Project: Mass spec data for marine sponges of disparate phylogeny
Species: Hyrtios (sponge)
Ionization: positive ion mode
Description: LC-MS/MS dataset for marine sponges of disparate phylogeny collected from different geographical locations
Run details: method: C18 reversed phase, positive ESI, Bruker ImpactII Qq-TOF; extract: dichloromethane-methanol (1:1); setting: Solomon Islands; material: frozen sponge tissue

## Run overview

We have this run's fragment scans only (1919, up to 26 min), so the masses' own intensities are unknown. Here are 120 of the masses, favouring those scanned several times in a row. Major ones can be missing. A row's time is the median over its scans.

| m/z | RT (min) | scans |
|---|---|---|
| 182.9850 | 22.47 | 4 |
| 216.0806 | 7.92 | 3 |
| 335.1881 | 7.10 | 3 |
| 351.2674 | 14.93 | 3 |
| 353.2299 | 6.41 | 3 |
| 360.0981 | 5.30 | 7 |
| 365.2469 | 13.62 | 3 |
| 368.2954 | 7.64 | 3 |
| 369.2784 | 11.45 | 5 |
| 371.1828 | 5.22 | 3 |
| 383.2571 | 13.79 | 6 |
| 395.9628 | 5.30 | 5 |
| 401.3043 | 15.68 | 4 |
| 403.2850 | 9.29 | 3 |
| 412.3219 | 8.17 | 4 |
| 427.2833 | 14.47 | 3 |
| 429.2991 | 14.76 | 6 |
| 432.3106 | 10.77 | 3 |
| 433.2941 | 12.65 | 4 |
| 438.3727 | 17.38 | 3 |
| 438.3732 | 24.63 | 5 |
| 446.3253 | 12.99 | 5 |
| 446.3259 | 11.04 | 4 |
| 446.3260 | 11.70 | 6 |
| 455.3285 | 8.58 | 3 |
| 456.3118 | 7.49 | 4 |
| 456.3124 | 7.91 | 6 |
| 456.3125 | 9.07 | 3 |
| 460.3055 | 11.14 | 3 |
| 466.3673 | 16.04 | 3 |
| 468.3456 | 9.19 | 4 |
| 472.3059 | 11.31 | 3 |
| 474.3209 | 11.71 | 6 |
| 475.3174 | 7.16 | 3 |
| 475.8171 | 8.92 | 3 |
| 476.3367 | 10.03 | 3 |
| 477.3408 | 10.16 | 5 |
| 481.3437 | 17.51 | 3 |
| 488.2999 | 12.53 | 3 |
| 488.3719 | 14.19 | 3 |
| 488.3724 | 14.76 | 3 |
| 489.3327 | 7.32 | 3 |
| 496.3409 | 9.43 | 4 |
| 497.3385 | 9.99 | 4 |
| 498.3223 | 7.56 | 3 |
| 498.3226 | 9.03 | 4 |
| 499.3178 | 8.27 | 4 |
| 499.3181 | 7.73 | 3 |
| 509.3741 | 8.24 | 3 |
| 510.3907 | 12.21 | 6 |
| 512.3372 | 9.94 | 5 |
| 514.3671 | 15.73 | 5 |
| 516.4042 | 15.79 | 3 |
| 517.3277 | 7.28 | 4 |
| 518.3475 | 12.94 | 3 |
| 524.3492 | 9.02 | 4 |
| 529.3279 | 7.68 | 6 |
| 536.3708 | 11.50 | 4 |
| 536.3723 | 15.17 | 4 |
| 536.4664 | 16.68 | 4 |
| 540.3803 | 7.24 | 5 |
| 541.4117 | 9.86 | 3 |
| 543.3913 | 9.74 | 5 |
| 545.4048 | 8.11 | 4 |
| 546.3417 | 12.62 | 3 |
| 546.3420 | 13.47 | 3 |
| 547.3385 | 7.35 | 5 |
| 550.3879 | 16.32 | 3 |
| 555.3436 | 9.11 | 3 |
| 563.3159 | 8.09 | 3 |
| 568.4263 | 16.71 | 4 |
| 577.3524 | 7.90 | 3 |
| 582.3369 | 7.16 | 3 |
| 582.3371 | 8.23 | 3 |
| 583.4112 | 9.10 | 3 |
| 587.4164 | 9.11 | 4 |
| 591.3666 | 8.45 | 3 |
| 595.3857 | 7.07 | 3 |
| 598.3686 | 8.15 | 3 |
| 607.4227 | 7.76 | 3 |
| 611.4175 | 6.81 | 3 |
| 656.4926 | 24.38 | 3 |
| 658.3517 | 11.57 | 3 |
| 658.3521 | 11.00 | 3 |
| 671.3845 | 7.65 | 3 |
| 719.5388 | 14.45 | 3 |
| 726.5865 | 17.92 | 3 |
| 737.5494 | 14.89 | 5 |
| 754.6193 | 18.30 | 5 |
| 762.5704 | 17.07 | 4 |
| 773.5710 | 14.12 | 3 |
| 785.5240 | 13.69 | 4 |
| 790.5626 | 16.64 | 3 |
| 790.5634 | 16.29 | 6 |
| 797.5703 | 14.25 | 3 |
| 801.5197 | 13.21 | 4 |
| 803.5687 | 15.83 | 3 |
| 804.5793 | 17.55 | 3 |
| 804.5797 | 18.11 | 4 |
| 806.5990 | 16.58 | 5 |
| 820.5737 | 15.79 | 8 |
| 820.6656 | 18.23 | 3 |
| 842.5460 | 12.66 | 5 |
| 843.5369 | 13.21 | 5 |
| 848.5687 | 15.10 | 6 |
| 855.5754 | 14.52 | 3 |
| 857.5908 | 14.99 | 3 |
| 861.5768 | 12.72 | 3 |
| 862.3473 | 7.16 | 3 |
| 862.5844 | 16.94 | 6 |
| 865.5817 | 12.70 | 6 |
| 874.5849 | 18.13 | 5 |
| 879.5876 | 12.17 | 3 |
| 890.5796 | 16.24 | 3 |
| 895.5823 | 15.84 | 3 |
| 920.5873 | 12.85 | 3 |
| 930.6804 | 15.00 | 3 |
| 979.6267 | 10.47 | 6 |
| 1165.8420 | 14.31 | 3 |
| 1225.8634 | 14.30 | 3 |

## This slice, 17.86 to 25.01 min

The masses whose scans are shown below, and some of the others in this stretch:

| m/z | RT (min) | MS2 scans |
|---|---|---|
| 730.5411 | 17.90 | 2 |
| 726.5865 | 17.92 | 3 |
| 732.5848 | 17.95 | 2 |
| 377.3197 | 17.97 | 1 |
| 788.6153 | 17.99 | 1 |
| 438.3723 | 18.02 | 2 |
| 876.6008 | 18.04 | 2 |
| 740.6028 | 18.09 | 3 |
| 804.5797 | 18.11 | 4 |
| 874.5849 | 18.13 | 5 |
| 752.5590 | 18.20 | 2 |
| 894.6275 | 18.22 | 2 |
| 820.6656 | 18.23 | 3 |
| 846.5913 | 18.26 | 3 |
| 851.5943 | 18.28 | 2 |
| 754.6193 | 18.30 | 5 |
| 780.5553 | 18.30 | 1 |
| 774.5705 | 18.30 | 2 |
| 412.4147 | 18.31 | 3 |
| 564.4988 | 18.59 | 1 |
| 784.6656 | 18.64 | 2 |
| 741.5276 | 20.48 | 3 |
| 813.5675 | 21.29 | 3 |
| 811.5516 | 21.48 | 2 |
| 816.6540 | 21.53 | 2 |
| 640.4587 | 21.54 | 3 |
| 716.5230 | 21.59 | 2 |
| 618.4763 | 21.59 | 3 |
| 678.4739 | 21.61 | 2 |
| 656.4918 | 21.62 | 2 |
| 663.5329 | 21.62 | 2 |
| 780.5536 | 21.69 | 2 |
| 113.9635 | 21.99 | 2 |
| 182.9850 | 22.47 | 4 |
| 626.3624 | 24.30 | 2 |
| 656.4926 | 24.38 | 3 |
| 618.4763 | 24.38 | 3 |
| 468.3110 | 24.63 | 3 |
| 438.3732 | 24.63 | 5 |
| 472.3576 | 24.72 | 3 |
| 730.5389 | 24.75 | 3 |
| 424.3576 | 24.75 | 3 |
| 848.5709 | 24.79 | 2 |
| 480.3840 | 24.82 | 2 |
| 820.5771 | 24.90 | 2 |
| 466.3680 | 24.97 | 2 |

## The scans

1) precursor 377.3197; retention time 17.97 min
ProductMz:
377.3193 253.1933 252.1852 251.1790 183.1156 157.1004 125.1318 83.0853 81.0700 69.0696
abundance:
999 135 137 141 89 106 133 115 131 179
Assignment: Ion formula C28H41+; adduct and structure open. (p = 1.00) Likely class: Steroids and steroid derivatives.

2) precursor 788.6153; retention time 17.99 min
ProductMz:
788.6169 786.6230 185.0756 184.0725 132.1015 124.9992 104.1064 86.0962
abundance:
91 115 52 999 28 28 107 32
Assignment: Fragment formulas: 184.0725 C5H15NO4P+, 104.1064 C5H14NO+. Lipid: PC 36:1 (C44H86NO8P, [M+H]+). Only the total of carbons and double bonds is known.

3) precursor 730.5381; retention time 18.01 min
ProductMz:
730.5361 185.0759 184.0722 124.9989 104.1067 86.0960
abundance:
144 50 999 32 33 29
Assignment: Lipid: PC 32:2 (C40H76NO8P, [M+H]+).

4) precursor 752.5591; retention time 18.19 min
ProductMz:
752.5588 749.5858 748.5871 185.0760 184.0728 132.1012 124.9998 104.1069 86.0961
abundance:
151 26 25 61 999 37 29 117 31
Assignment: Assigned product ions: 184.0728 C5H15NO4P+, 104.1069 C5H14NO+. Ion formula C43H79NO7P+; adduct and structure open. (p = 0.99) Likely class: Glycerophospholipids.

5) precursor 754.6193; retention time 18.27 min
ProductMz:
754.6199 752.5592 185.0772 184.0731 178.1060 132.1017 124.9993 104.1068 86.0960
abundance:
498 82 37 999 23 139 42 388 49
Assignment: By mass alone: 132.1017 C6H14NO2+, 104.1068 C5H14NO+. Often a marker: 104.1068 (choline); isomers are possible.

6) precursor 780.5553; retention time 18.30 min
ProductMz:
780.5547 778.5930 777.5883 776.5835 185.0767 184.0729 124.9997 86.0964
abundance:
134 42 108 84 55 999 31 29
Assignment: Lipid: PC 36:5 (C44H78NO8P, [M+H]+). Sum composition; the individual chains are not resolved.

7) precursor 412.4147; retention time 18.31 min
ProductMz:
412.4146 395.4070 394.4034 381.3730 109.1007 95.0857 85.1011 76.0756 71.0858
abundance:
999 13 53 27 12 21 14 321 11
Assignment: Fragments: 394.4034 C26H52NO+, 381.3730 C25H49O2+, 95.0857 C7H11+, 76.0756 C3H10NO+. Likely formula C26H53NO2 ([M+H]+, ion C26H54NO2+). (p = 0.98). Likely class: Fatty Acyls.
Candidates for C26H53NO2 [M+H]+, with the chance of each:
- N-(3-hydroxypropyl)tricosanamide, CCCCCCCCCCCCCCCCCCCCCCC(=O)NCCCO, p=0.43
- N-(2-hydroxypropyl)tricosanamide, CCCCCCCCCCCCCCCCCCCCCCC(=O)NCC(C)O, p=0.19
- something else, p=0.38

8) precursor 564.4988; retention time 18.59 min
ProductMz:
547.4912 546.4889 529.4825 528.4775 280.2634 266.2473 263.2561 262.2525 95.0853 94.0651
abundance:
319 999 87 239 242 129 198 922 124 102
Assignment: Neutral losses: H2O to 546.4889, 2 H2O to 528.4775. Fragments: 546.4889 C35H64NO3+, 280.2634 C18H34NO+, 262.2525 C18H32N+. Likely the lipid Cer 35:3;O3 (C35H65NO4, [M+H]+). (p = 0.76)

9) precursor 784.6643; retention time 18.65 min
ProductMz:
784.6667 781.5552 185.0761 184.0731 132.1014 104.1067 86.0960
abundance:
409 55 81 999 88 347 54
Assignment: By mass alone: 104.1067 C5H14NO+, 86.0960 C5H12N+. Often a marker: 104.1067 (choline); isomers are possible.

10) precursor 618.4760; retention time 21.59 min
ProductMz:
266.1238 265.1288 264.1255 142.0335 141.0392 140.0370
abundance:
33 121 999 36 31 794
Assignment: Candidate ion formulas, none certain: C34H68NO6S+ 0.47.

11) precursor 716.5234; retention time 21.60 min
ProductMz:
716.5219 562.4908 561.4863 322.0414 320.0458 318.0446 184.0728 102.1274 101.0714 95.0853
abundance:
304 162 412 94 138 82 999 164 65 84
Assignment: Assigned product ions: 561.4863 C36H65O4+, 184.0728 C5H15NO4P+, 102.1274 C6H16N+, 95.0853 C7H11+. Ion formula C39H75NO8P+; adduct and structure open. (p = 0.98) Likely class: Glycerophospholipids.

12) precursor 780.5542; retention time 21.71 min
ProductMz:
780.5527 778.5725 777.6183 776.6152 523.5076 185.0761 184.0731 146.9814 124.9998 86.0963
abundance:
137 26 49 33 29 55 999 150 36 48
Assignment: Assigned product ions: 184.0731 C5H15NO4P+, 86.0963 C5H12N+. Likely formula C44H78NO8P ([M+H]+, ion C44H79NO8P+). (p = 0.96) Likely class: Glycerophospholipids.

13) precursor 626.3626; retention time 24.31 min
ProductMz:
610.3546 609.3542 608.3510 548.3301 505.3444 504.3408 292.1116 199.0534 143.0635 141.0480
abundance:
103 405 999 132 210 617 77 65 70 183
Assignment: Neutral losses: H2O to 608.3510. Fragments: 608.3510 C35H50N3O4S+, 548.3301 C33H46N3O2S+, 143.0635 C6H11N2S+, 141.0480 C6H9N2S+. Tentative composition C35H52N3O5S+. (p = 0.51)

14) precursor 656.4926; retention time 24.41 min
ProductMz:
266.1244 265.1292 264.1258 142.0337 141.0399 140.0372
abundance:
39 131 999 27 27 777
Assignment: Candidate ion formulas, none certain: C37H70NO6S+ 0.08.

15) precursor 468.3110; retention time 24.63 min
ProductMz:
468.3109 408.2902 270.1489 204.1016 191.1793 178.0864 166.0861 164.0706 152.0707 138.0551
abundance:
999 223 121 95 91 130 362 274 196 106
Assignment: Neutral losses: C2H4O2 to 408.2902. Fragments: 408.2902 C27H38NO2+, 166.0861 C9H12NO2+, 164.0706 C9H10NO2+, 152.0707 C8H10NO2+. Likely formula C29H41NO4 ([M+H]+, ion C29H42NO4+). (p = 0.76) Likely class: Prenol lipids.

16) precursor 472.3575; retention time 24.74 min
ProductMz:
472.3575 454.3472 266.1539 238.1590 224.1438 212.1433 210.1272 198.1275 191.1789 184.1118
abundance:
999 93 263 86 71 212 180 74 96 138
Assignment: Neutral losses: H2O to 454.3472. Assigned product ions: 454.3472 C33H44N+, 266.1539 C18H20NO+, 238.1590 C17H20N+, 212.1433 C15H18N+, 210.1272 C15H16N+, 184.1118 C13H14N+. Likely formula C33H45NO ([M+H]+, ion C33H46NO+). (p = 0.76).
Candidates for C33H45NO [M+H]+, with the chance of each:
- CC1(C)CCCC2(C)C1CCC1(C)C3CCc4cn(CCc5ccccc5)cc4C3(C)C(=O)CC21 (in silico), p=0.18
- something else, p=0.82

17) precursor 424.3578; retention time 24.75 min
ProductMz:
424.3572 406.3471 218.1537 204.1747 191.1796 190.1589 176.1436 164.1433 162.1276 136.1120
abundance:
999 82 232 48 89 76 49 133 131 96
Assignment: Peaks explained: 218.1537 C14H20NO+, 164.1433 C11H18N+, 162.1276 C11H16N+, 136.1120 C9H14N+. Likely formula C29H45NO ([M+H]+, ion C29H46NO+). (p = 0.85)

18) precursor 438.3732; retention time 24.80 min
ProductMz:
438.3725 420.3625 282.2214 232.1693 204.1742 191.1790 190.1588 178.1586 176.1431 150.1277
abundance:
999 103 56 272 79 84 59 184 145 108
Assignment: Fragments: 232.1693 C15H22NO+, 178.1586 C12H20N+. Likely formula C30H47NO ([M+H]+, ion C30H48NO+). (p = 0.81) Likely class: Prenol lipids.

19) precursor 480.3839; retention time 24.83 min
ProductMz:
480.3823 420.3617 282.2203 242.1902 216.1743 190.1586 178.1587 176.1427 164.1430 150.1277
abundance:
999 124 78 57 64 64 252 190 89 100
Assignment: Neutral losses: C2H4O2 to 420.3617. Fragment formulas: 420.3617 C30H46N+, 282.2203 C20H28N+, 178.1587 C12H20N+, 176.1427 C12H18N+, 164.1430 C11H18N+, 150.1277 C10H16N+. Tentative composition C32H50NO2+. (p = 0.85) Likely class: Prenol lipids.

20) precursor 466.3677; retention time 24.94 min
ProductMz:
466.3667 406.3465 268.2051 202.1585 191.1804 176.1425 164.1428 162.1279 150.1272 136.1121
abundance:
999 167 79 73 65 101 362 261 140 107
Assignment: Fragments: 406.3465 C29H44N+, 176.1425 C12H18N+, 164.1428 C11H18N+, 162.1279 C11H16N+, 150.1272 C10H16N+, 136.1121 C9H14N+. Tentative composition C31H48NO2+. (p = 0.86)

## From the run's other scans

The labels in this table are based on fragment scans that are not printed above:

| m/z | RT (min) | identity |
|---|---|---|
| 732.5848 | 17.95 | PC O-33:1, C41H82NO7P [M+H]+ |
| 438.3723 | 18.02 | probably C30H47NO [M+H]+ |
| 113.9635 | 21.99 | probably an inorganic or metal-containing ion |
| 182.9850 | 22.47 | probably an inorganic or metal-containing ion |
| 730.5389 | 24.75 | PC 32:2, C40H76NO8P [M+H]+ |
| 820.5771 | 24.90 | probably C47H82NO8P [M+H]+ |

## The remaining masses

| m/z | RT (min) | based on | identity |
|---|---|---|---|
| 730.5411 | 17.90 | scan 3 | PC 32:2, C40H76NO8P [M+H]+ |
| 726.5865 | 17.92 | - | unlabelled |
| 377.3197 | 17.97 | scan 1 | C28H41+ |
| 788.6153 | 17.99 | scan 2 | PC 36:1, C44H86NO8P [M+H]+ |
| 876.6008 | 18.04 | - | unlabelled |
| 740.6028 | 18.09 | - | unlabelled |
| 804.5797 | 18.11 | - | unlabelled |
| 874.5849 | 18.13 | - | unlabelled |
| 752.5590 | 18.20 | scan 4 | C43H79NO7P+ |
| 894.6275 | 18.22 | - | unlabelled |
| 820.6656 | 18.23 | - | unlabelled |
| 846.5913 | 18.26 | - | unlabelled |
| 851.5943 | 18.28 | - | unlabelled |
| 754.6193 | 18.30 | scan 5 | unlabelled |
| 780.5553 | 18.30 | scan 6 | PC 36:5, C44H78NO8P [M+H]+ |
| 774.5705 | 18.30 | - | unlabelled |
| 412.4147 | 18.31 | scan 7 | probably C26H53NO2 [M+H]+ |
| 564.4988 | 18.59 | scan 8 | likely Cer 35:3;O3, C35H65NO4 [M+H]+ |
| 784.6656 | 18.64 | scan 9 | unlabelled |
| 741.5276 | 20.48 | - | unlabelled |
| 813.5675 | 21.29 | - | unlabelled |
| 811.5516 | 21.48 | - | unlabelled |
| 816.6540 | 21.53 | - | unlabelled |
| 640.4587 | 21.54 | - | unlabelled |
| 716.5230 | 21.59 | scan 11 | C39H75NO8P+ |
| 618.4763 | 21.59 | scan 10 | unlabelled |
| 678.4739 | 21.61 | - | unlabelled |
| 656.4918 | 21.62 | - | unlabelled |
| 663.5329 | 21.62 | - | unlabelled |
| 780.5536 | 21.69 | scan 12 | probably C44H78NO8P [M+H]+ |
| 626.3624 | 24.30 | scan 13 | tentatively C35H52N3O5S+ |
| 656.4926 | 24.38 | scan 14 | unlabelled |
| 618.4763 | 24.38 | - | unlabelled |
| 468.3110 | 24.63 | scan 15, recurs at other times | probably C29H41NO4 [M+H]+ (perhaps background, or a peak's tail) |
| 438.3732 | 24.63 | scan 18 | probably C30H47NO [M+H]+ |
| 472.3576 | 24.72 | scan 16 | probably C33H45NO [M+H]+ |
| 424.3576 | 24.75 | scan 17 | probably C29H45NO [M+H]+ |
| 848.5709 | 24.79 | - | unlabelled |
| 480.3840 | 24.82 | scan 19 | tentatively C32H50NO2+ |
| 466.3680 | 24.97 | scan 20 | tentatively C31H48NO2+ |